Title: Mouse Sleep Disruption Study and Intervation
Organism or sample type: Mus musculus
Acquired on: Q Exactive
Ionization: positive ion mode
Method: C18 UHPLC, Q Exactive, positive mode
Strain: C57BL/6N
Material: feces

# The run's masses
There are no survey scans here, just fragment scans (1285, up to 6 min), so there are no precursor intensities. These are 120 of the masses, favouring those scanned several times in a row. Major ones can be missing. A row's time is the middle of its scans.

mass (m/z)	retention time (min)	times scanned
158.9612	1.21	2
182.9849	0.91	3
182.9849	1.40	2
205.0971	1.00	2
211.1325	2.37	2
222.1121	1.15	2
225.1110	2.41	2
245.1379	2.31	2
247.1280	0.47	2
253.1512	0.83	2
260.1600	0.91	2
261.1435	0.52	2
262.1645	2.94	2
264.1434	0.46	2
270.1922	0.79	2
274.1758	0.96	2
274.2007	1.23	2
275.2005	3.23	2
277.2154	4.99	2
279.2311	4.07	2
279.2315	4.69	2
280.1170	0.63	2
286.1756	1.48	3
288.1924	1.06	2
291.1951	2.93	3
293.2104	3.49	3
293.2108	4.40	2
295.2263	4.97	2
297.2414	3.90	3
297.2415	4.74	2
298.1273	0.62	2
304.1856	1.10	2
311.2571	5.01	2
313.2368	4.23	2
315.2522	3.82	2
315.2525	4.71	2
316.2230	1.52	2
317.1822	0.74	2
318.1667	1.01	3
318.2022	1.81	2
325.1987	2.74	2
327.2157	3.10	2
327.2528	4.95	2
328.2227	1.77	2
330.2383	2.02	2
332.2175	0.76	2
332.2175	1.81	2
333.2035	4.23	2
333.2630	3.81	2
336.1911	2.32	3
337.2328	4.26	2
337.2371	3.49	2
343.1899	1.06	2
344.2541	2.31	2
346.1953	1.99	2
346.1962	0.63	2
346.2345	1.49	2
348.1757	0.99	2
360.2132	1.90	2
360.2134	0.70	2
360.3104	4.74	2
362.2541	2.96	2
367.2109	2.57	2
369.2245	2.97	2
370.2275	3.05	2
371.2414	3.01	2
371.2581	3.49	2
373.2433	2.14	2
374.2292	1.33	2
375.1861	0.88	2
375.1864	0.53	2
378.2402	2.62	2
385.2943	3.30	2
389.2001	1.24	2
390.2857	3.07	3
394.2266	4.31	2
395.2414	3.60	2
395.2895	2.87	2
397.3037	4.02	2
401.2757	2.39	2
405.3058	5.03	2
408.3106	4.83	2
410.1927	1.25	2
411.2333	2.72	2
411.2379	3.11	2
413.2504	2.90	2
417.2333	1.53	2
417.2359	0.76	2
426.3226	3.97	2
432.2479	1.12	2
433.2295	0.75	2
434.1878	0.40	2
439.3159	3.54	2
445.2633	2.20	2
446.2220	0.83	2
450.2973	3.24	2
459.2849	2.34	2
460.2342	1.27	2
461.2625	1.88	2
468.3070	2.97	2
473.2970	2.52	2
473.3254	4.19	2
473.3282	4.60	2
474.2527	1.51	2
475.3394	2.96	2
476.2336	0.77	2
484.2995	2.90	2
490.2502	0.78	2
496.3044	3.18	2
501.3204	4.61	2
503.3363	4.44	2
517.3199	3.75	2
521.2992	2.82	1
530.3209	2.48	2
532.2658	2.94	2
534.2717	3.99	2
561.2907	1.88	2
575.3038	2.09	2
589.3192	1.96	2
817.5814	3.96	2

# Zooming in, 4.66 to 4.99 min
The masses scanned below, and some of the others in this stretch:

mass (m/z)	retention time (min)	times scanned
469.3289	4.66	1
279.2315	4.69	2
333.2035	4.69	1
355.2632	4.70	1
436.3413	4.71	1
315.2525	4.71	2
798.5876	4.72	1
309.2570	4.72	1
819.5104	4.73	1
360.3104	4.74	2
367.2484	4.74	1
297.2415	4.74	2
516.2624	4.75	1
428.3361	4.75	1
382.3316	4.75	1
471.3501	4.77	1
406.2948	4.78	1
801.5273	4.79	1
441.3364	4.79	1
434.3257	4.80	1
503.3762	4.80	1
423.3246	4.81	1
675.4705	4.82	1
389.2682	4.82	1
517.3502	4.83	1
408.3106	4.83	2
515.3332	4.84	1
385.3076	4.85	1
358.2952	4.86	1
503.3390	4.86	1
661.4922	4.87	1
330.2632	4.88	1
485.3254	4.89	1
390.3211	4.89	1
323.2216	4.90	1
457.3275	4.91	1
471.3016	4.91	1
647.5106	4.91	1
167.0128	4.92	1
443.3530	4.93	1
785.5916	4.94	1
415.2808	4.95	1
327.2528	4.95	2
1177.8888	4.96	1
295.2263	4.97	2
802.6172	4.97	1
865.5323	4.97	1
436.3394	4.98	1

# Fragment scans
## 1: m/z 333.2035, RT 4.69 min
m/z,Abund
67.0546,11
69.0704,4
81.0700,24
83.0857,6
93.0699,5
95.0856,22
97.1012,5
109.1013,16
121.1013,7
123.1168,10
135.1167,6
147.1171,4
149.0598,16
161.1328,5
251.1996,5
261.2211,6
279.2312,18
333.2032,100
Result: Best ion formula, uncertain: C18H30NaO4+. Confidence 0.56.
Peak assignments:
m/z 333.2032 precursor
m/z 161.1328 C12H17+
m/z 149.0598 C9H9O2+
m/z 147.1171 C11H15+
m/z 135.1167 C10H15+
m/z 123.1168 C9H15+
m/z 121.1013 C9H13+
m/z 109.1013 C8H13+
m/z 97.1012 C7H13+
m/z 95.0856 C7H11+
m/z 93.0699 C7H9+
m/z 83.0857 C6H11+
m/z 81.0700 C6H9+
m/z 69.0704 C5H9+
m/z 67.0546 C5H7+

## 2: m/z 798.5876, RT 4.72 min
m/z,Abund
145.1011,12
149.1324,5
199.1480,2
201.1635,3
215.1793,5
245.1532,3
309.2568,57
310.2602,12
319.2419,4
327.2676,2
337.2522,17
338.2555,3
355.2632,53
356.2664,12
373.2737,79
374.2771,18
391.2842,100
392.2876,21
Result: Likely 12-Ketolithocholic acid, CC(CCC(=O)O)C1CCC2C3CCC4CC(O)CCC4(C)C3CC(=O)C12C or a close isomer (C24H38O4, [2M+NH4]+). Confidence 0.78. Likely class: Steroids and steroid derivatives. This ion alone may not settle the call.
Peak assignments:
m/z 391.2842 C24H39O4+
m/z 373.2737 C24H37O3+
m/z 355.2632 C24H35O2+
m/z 337.2522 C24H33O+
m/z 319.2419 C24H31+
m/z 309.2568 C23H33+
m/z 215.1793 C16H23+
m/z 149.1324 C11H17+
m/z 145.1011 C11H13+

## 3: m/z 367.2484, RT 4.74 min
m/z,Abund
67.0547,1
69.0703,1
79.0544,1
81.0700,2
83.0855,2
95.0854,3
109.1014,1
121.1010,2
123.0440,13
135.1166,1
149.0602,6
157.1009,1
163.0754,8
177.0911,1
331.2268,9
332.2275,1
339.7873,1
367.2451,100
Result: Best ion formula, uncertain: C21H35O5+. A better scan would help confirm this. Confidence 0.89.
Peak assignments:
m/z 367.2451 precursor
m/z 331.2268 C21H31O3+
m/z 177.0911 C11H13O2+
m/z 163.0754 C10H11O2+
m/z 157.1009 C12H13+
m/z 149.0602 C9H9O2+
m/z 135.1166 C10H15+
m/z 123.0440 C7H7O2+
m/z 121.1010 C9H13+
m/z 109.1014 C8H13+
m/z 95.0854 C7H11+
m/z 83.0855 C6H11+
m/z 81.0700 C6H9+
m/z 79.0544 C6H7+
m/z 69.0703 C5H9+
m/z 67.0547 C5H7+

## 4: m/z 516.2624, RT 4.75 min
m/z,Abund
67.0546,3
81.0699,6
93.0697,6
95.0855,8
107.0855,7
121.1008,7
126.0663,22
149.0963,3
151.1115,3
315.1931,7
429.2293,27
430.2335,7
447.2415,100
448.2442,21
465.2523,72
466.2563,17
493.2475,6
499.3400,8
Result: Fragments with one fitting formula: 121.1008 C9H13+, 107.0855 C8H11+, 95.0855 C7H11+, 93.0697 C7H9+, 81.0699 C6H9+. No formula scored well. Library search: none.

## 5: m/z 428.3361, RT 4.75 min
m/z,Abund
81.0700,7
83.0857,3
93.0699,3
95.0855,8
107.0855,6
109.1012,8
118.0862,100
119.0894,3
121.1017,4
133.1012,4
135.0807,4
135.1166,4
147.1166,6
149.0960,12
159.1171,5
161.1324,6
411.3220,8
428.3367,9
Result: Best ion formula, uncertain: C24H46NO5+. The call may need more than this one scan. Confidence 0.61.
Peak assignments:
m/z 428.3367 precursor
m/z 161.1324 C12H17+
m/z 159.1171 C12H15+
m/z 149.0960 C10H13O+
m/z 147.1166 C11H15+
m/z 135.1166 C10H15+
m/z 135.0807 C9H11O+
m/z 133.1012 C10H13+
m/z 121.1017 C9H13+
m/z 109.1012 C8H13+
m/z 107.0855 C8H11+
m/z 95.0855 C7H11+
m/z 81.0700 C6H9+

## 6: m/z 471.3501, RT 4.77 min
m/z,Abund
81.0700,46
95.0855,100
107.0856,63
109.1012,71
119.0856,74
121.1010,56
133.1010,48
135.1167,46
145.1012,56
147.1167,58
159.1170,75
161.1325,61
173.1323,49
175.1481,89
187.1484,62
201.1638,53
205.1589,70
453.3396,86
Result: Likely formula C30H46O4 ([M+H]+, ion C30H47O4+). Confidence 0.84.
Peak assignments:
m/z 205.1589 C14H21O+
m/z 201.1638 C15H21+
m/z 187.1484 C14H19+
m/z 175.1481 C13H19+
m/z 173.1323 C13H17+
m/z 161.1325 C12H17+
m/z 159.1170 C12H15+
m/z 147.1167 C11H15+
m/z 145.1012 C11H13+
m/z 135.1167 C10H15+
m/z 133.1010 C10H13+
m/z 121.1010 C9H13+
m/z 119.0856 C9H11+
m/z 109.1012 C8H13+
m/z 107.0856 C8H11+
m/z 95.0855 C7H11+
m/z 81.0700 C6H9+

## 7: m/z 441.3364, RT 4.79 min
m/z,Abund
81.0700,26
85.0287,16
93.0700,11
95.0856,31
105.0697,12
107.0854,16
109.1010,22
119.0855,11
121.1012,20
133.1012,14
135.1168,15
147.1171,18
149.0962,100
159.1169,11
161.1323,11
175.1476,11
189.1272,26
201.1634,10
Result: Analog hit: Trametenolic acid | CC(C)=CCCC(C(=O)O)C1CCC2(C)C3=C(CCC12C)C1(C)CCC(O)C(C)(C)C1CC3 | [M+H-H2O]+ | delta +1.9793 | +O -CH2. (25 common, 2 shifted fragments) Ion formula C29H45O3+. Treat the relationship as a lead only.
Peak assignments:
m/z 201.1634 C15H21+
m/z 189.1272 C13H17O+
m/z 175.1476 C13H19+
m/z 161.1323 C12H17+
m/z 159.1169 C12H15+
m/z 149.0962 C10H13O+
m/z 147.1171 C11H15+
m/z 135.1168 C10H15+
m/z 133.1012 C10H13+
m/z 121.1012 C9H13+
m/z 119.0855 C9H11+
m/z 109.1010 C8H13+
m/z 107.0854 C8H11+
m/z 105.0697 C8H9+
m/z 95.0856 C7H11+
m/z 93.0700 C7H9+
m/z 81.0700 C6H9+

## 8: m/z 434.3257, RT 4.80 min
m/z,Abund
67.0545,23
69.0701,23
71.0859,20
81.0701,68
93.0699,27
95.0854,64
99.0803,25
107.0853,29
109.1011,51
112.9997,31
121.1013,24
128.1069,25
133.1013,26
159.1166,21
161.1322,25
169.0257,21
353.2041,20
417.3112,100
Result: Best ion formula, uncertain: C26H44NO4+. Confidence 0.84.
Peak assignments:
m/z 161.1322 C12H17+
m/z 159.1166 C12H15+
m/z 133.1013 C10H13+
m/z 128.1069 C7H14NO+
m/z 121.1013 C9H13+
m/z 109.1011 C8H13+
m/z 107.0853 C8H11+
m/z 99.0803 C6H11O+
m/z 95.0854 C7H11+
m/z 93.0699 C7H9+
m/z 81.0701 C6H9+
m/z 71.0859 C5H11+
m/z 69.0701 C5H9+
m/z 67.0545 C5H7+

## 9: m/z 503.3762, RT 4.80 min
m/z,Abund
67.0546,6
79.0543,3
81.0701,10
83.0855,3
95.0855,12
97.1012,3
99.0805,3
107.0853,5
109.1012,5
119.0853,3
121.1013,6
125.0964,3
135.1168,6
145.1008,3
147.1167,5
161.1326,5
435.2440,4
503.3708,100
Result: Best ion formula, uncertain: C31H51O5+. A better scan would help confirm this. Confidence 0.73.
Peak assignments:
m/z 503.3708 precursor
m/z 161.1326 C12H17+
m/z 147.1167 C11H15+
m/z 145.1008 C11H13+
m/z 135.1168 C10H15+
m/z 125.0964 C8H13O+
m/z 121.1013 C9H13+
m/z 119.0853 C9H11+
m/z 109.1012 C8H13+
m/z 107.0853 C8H11+
m/z 99.0805 C6H11O+
m/z 97.1012 C7H13+
m/z 95.0855 C7H11+
m/z 83.0855 C6H11+
m/z 81.0701 C6H9+
m/z 79.0543 C6H7+
m/z 67.0546 C5H7+

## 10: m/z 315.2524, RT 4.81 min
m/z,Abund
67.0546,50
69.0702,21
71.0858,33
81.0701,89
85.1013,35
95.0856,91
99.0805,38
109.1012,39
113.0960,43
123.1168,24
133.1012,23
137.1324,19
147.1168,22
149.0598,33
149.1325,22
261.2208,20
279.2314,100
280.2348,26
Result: Likely formula C18H34O4 ([M+H]+, ion C18H35O4+). Confidence 0.93.
Peak assignments:
m/z 279.2314 C18H31O2+
m/z 261.2208 C18H29O+
m/z 149.1325 C11H17+
m/z 147.1168 C11H15+
m/z 137.1324 C10H17+
m/z 133.1012 C10H13+
m/z 123.1168 C9H15+
m/z 113.0960 C7H13O+
m/z 109.1012 C8H13+
m/z 99.0805 C6H11O+
m/z 95.0856 C7H11+
m/z 85.1013 C6H13+
m/z 81.0701 C6H9+
m/z 71.0858 C5H11+
m/z 69.0702 C5H9+
m/z 67.0546 C5H7+

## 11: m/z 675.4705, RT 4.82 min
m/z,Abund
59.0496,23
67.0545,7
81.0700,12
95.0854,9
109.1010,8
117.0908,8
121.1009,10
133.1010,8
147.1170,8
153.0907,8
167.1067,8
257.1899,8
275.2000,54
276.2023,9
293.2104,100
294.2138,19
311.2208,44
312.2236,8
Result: Fragments with one fitting formula: 147.1170 C11H15+, 133.1010 C10H13+, 121.1009 C9H13+, 109.1010 C8H13+, 95.0854 C7H11+, 81.0700 C6H9+, 67.0545 C5H7+, 59.0496 C3H7O+. No formula scored well. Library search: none.

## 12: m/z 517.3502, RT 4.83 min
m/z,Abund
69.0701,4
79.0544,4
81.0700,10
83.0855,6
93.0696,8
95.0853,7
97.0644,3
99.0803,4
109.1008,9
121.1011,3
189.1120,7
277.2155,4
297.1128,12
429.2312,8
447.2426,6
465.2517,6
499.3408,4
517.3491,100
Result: Best ion formula, uncertain: C29H50NaO6+. A better scan would help confirm this. Confidence 0.72.
Peak assignments:
m/z 517.3491 precursor
m/z 499.3408 C29H48NaO5+
m/z 277.2155 C18H29O2+
m/z 189.1120 C9H17O4+
m/z 121.1011 C9H13+
m/z 109.1008 C8H13+
m/z 99.0803 C6H11O+
m/z 97.0644 C6H9O+
m/z 95.0853 C7H11+
m/z 93.0696 C7H9+
m/z 83.0855 C6H11+
m/z 81.0700 C6H9+
m/z 79.0544 C6H7+
m/z 69.0701 C5H9+

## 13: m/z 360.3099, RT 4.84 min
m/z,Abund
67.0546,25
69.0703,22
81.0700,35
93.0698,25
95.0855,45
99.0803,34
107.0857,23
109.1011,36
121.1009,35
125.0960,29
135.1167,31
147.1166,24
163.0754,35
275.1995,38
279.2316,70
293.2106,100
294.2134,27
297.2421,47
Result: Likely formula C20H38O4 ([M+NH4]+, ion C20H42NO4+). Confidence 0.76.
Peak assignments:
m/z 297.2421 C18H33O3+
m/z 279.2316 C18H31O2+
m/z 147.1166 C11H15+
m/z 135.1167 C10H15+
m/z 125.0960 C8H13O+
m/z 121.1009 C9H13+
m/z 109.1011 C8H13+
m/z 107.0857 C8H11+
m/z 99.0803 C6H11O+
m/z 95.0855 C7H11+
m/z 93.0698 C7H9+
m/z 81.0700 C6H9+
m/z 69.0703 C5H9+
m/z 67.0546 C5H7+

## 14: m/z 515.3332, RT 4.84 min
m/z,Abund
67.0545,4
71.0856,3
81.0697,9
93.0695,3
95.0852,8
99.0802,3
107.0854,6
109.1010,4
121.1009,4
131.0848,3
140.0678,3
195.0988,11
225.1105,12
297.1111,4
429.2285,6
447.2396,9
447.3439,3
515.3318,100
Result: Fragments with one fitting formula: 131.0848 C10H11+, 121.1009 C9H13+, 109.1010 C8H13+, 107.0854 C8H11+, 95.0852 C7H11+, 93.0695 C7H9+, 81.0697 C6H9+, 71.0856 C5H11+, 67.0545 C5H7+. No formula scored well. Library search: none.

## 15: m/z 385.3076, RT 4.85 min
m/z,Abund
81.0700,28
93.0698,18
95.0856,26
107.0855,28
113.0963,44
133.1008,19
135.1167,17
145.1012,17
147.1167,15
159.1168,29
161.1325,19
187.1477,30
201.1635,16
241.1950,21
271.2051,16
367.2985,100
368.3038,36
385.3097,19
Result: Composition C26H41O2+; not identified further. Confidence 0.99. Likely class: Steroids and steroid derivatives.
Peak assignments:
m/z 385.3097 precursor
m/z 367.2985 C26H39O+
m/z 271.2051 C19H27O+
m/z 241.1950 C18H25+
m/z 201.1635 C15H21+
m/z 187.1477 C14H19+
m/z 161.1325 C12H17+
m/z 159.1168 C12H15+
m/z 147.1167 C11H15+
m/z 145.1012 C11H13+
m/z 135.1167 C10H15+
m/z 133.1008 C10H13+
m/z 113.0963 C7H13O+
m/z 107.0855 C8H11+
m/z 95.0856 C7H11+
m/z 93.0698 C7H9+
m/z 81.0700 C6H9+
Possible structures for C26H44O4 [M+H-2H2O]+ (probability):
CCC(=O)CCC(C)C1CCC2C3C(O)CC4CC(O)CCC4(C)C3CC(O)C12C, p=42%
CCC(=O)CCC(C)C1CCC2C3CC(O)C4CC(O)CCC4(C)C3CC(O)C12C, p=5%
CC(=O)CCC(C)C1CCC2C3C(O)CC4(C)CC(O)CCC4(C)C3CC(O)C12C, p=4%
CCC(=O)CCC(C)C1CCC2C3CC(O)C4(O)CC(O)CCC4(C)C3CCC12C (in silico), p=3%
something else, p=46%

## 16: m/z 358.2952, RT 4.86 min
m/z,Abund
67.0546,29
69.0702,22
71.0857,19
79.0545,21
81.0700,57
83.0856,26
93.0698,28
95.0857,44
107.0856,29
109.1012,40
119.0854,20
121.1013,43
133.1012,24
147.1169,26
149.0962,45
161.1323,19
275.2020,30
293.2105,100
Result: Best ion formula, uncertain: C20H40NO4+. Confidence 0.50.
Peak assignments:
m/z 161.1323 C12H17+
m/z 149.0962 C10H13O+
m/z 147.1169 C11H15+
m/z 133.1012 C10H13+
m/z 121.1013 C9H13+
m/z 119.0854 C9H11+
m/z 109.1012 C8H13+
m/z 107.0856 C8H11+
m/z 95.0857 C7H11+
m/z 93.0698 C7H9+
m/z 83.0856 C6H11+
m/z 81.0700 C6H9+
m/z 79.0545 C6H7+
m/z 71.0857 C5H11+
m/z 69.0702 C5H9+
m/z 67.0546 C5H7+

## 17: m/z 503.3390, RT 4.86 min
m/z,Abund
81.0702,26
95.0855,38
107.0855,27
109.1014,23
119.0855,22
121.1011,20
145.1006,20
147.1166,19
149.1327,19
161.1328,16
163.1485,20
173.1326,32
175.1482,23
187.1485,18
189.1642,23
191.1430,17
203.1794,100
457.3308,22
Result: [M+H]+ of C30H46O6; best candidate, uncertain: Medicagenic acid, CC1(C)CCC2(C(=O)O)CCC3(C)C(=CCC4C5(C)CC(O)C(O)C(C)(C(=O)O)C5CCC43C)C2C1. Confidence 0.69.
Peak assignments:
m/z 457.3308 C29H45O4+
m/z 203.1794 C15H23+
m/z 191.1430 C13H19O+
m/z 189.1642 C14H21+
m/z 187.1485 C14H19+
m/z 175.1482 C13H19+
m/z 173.1326 C13H17+
m/z 163.1485 C12H19+
m/z 161.1328 C12H17+
m/z 149.1327 C11H17+
m/z 147.1166 C11H15+
m/z 145.1006 C11H13+
m/z 121.1011 C9H13+
m/z 119.0855 C9H11+
m/z 109.1014 C8H13+
m/z 107.0855 C8H11+
m/z 95.0855 C7H11+
m/z 81.0702 C6H9+
Possible structures for C30H46O6 [M+H]+ (probability):
Medicagenic acid, CC1(C)CCC2(C(=O)O)CCC3(C)C(=CCC4C5(C)CC(O)C(O)C(C)(C(=O)O)C5CCC43C)C2C1, p=69%
something else, p=31%

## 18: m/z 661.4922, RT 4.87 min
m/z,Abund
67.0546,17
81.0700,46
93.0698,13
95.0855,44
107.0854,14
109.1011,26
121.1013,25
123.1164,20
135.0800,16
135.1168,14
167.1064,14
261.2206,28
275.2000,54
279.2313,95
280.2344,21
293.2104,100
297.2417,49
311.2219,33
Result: Fragments with one fitting formula: 135.1168 C10H15+, 123.1164 C9H15+, 121.1013 C9H13+, 109.1011 C8H13+, 107.0854 C8H11+, 95.0855 C7H11+, 93.0698 C7H9+, 81.0700 C6H9+, 67.0546 C5H7+. No formula scored well. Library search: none.

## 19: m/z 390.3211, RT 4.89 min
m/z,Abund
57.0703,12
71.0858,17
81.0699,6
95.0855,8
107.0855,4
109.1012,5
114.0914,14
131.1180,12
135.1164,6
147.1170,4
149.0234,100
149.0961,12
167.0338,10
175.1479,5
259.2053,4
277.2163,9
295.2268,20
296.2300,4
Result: Composition C21H44NO5+; not identified further. A better scan would help confirm this.

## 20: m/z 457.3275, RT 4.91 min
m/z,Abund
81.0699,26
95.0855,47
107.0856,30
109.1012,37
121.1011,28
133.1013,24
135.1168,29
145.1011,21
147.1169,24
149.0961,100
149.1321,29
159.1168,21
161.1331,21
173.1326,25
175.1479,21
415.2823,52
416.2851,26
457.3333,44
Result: Best ion formula, uncertain: C29H45O4+. A better scan would help confirm this. Confidence 0.77.
Peak assignments:
m/z 457.3333 precursor
m/z 415.2823 C26H39O4+
m/z 175.1479 C13H19+
m/z 173.1326 C13H17+
m/z 161.1331 C12H17+
m/z 159.1168 C12H15+
m/z 149.1321 C11H17+
m/z 149.0961 C10H13O+
m/z 147.1169 C11H15+
m/z 145.1011 C11H13+
m/z 135.1168 C10H15+
m/z 133.1013 C10H13+
m/z 121.1011 C9H13+
m/z 109.1012 C8H13+
m/z 107.0856 C8H11+
m/z 95.0855 C7H11+
m/z 81.0699 C6H9+

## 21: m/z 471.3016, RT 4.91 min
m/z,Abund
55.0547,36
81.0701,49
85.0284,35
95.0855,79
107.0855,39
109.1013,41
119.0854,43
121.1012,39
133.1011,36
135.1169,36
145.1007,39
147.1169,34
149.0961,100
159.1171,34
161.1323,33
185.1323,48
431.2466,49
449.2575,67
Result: Fragments with one fitting formula: 161.1323 C12H17+, 159.1171 C12H15+, 147.1169 C11H15+, 145.1007 C11H13+, 135.1169 C10H15+, 133.1011 C10H13+, 121.1012 C9H13+, 119.0854 C9H11+, 109.1013 C8H13+, 107.0855 C8H11+, 95.0855 C7H11+, 85.0284 C4H5O2+, 81.0701 C6H9+, 55.0547 C4H7+. No formula scored well. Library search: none.

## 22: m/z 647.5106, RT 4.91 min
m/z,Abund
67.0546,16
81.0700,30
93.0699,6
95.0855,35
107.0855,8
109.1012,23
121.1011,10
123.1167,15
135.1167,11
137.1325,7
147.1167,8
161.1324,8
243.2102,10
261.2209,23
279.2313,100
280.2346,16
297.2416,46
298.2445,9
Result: Best ion formula, uncertain: C36H71O9+. This ion alone may not settle the call. Confidence 0.68.
Peak assignments:
m/z 297.2416 C18H33O3+
m/z 279.2313 C18H31O2+
m/z 261.2209 C18H29O+
m/z 243.2102 C18H27+
m/z 161.1324 C12H17+
m/z 147.1167 C11H15+
m/z 137.1325 C10H17+
m/z 135.1167 C10H15+
m/z 123.1167 C9H15+
m/z 121.1011 C9H13+
m/z 109.1012 C8H13+
m/z 107.0855 C8H11+
m/z 95.0855 C7H11+
m/z 93.0699 C7H9+
m/z 81.0700 C6H9+
m/z 67.0546 C5H7+

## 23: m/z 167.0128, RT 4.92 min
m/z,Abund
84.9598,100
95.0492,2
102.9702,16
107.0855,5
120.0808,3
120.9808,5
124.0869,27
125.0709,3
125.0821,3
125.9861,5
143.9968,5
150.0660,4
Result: Probably not a sample metabolite as such: calcium adduct ion, CaC5H7N2O2+. Confidence 0.89.

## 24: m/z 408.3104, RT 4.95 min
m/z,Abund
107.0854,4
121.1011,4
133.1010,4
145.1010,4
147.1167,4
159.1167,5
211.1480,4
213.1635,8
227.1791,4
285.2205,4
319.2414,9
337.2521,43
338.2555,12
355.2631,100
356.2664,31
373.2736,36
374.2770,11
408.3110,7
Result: Tentatively 7alpha-hydroxy-3-oxo-5beta-cholan-24-oate, CC(CCC(=O)O)C1CCC2C3C(O)CC4CC(=O)CCC4(C)C3CCC12C or a related isomer (C24H38O4, [M+NH4]+). Confidence 0.68.
Peak assignments:
m/z 408.3110 precursor
m/z 373.2736 C24H37O3+
m/z 355.2631 C24H35O2+
m/z 337.2521 C24H33O+
m/z 319.2414 C24H31+
m/z 213.1635 C16H21+
m/z 159.1167 C12H15+
m/z 147.1167 C11H15+
m/z 121.1011 C9H13+
m/z 107.0854 C8H11+

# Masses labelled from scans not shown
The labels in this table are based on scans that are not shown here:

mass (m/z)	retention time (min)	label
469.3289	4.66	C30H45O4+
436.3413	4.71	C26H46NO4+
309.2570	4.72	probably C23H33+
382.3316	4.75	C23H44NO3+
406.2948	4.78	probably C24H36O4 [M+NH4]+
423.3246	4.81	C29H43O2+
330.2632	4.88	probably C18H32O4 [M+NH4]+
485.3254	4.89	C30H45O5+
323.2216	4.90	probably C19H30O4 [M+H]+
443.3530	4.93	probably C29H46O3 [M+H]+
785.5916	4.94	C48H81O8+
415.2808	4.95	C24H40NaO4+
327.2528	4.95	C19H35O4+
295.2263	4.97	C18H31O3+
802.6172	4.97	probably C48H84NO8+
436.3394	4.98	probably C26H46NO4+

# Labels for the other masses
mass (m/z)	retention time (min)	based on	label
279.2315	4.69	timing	probably [M+H-2H2O]+ of the molecule that gives 315.2525 (C18H34O4)
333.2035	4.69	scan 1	tentatively C18H30NaO4+
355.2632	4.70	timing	probably [M+H-2H2O]+ of the molecule that gives 798.5876 (likely 12-Ketolithocholic acid or an isomer)
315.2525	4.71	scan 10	probably C18H34O4 [M+H]+
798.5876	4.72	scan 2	likely 12-Ketolithocholic acid or an isomer, C24H38O4 [2M+NH4]+
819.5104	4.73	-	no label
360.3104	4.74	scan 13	probably C20H38O4 [M+NH4]+
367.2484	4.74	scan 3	tentatively C21H35O5+
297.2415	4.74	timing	probably [M+H-H2O]+ of the molecule that gives 315.2525 (C18H34O4)
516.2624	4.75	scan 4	no label
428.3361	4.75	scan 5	tentatively C24H46NO5+
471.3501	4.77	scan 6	probably C30H46O4 [M+H]+
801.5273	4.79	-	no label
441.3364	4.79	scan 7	C29H45O3+
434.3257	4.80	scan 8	tentatively C26H44NO4+
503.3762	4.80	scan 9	tentatively C31H51O5+
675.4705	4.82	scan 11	no label
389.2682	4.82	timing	probably [M+H]+ of the molecule that gives 406.2948 (C24H36O4)
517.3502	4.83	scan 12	tentatively C29H50NaO6+
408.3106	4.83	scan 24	tentatively 7alpha-hydroxy-3-oxo-5beta-cholan-24-oate or an isomer, C24H38O4 [M+NH4]+
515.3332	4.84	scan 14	no label
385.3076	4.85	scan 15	C26H41O2+
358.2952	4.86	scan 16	tentatively C20H40NO4+
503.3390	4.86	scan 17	tentatively Medicagenic acid, C30H46O6 [M+H]+
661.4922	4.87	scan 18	no label
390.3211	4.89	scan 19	probably C21H44NO5+
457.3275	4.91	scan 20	tentatively C29H45O4+
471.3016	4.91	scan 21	no label
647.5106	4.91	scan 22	tentatively C36H71O9+
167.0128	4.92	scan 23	probably a calcium adduct ion
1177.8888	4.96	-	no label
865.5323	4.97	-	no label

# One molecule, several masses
- At 4.71 min, 3 masses probably come from one molecule, C18H34O4: 315.2525 [M+H]+, 297.2415 [M+H-H2O]+ and 279.2315 [M+H-2H2O]+.
- At 4.72 min, 2 masses probably come from one molecule, likely 12-Ketolithocholic acid or an isomer (C24H38O4): 798.5876 [2M+NH4]+ and 355.2632 [M+H-2H2O]+.
- At 4.78 min, 2 masses probably come from one molecule, C24H36O4: 406.2948 [M+NH4]+ and 389.2682 [M+H]+.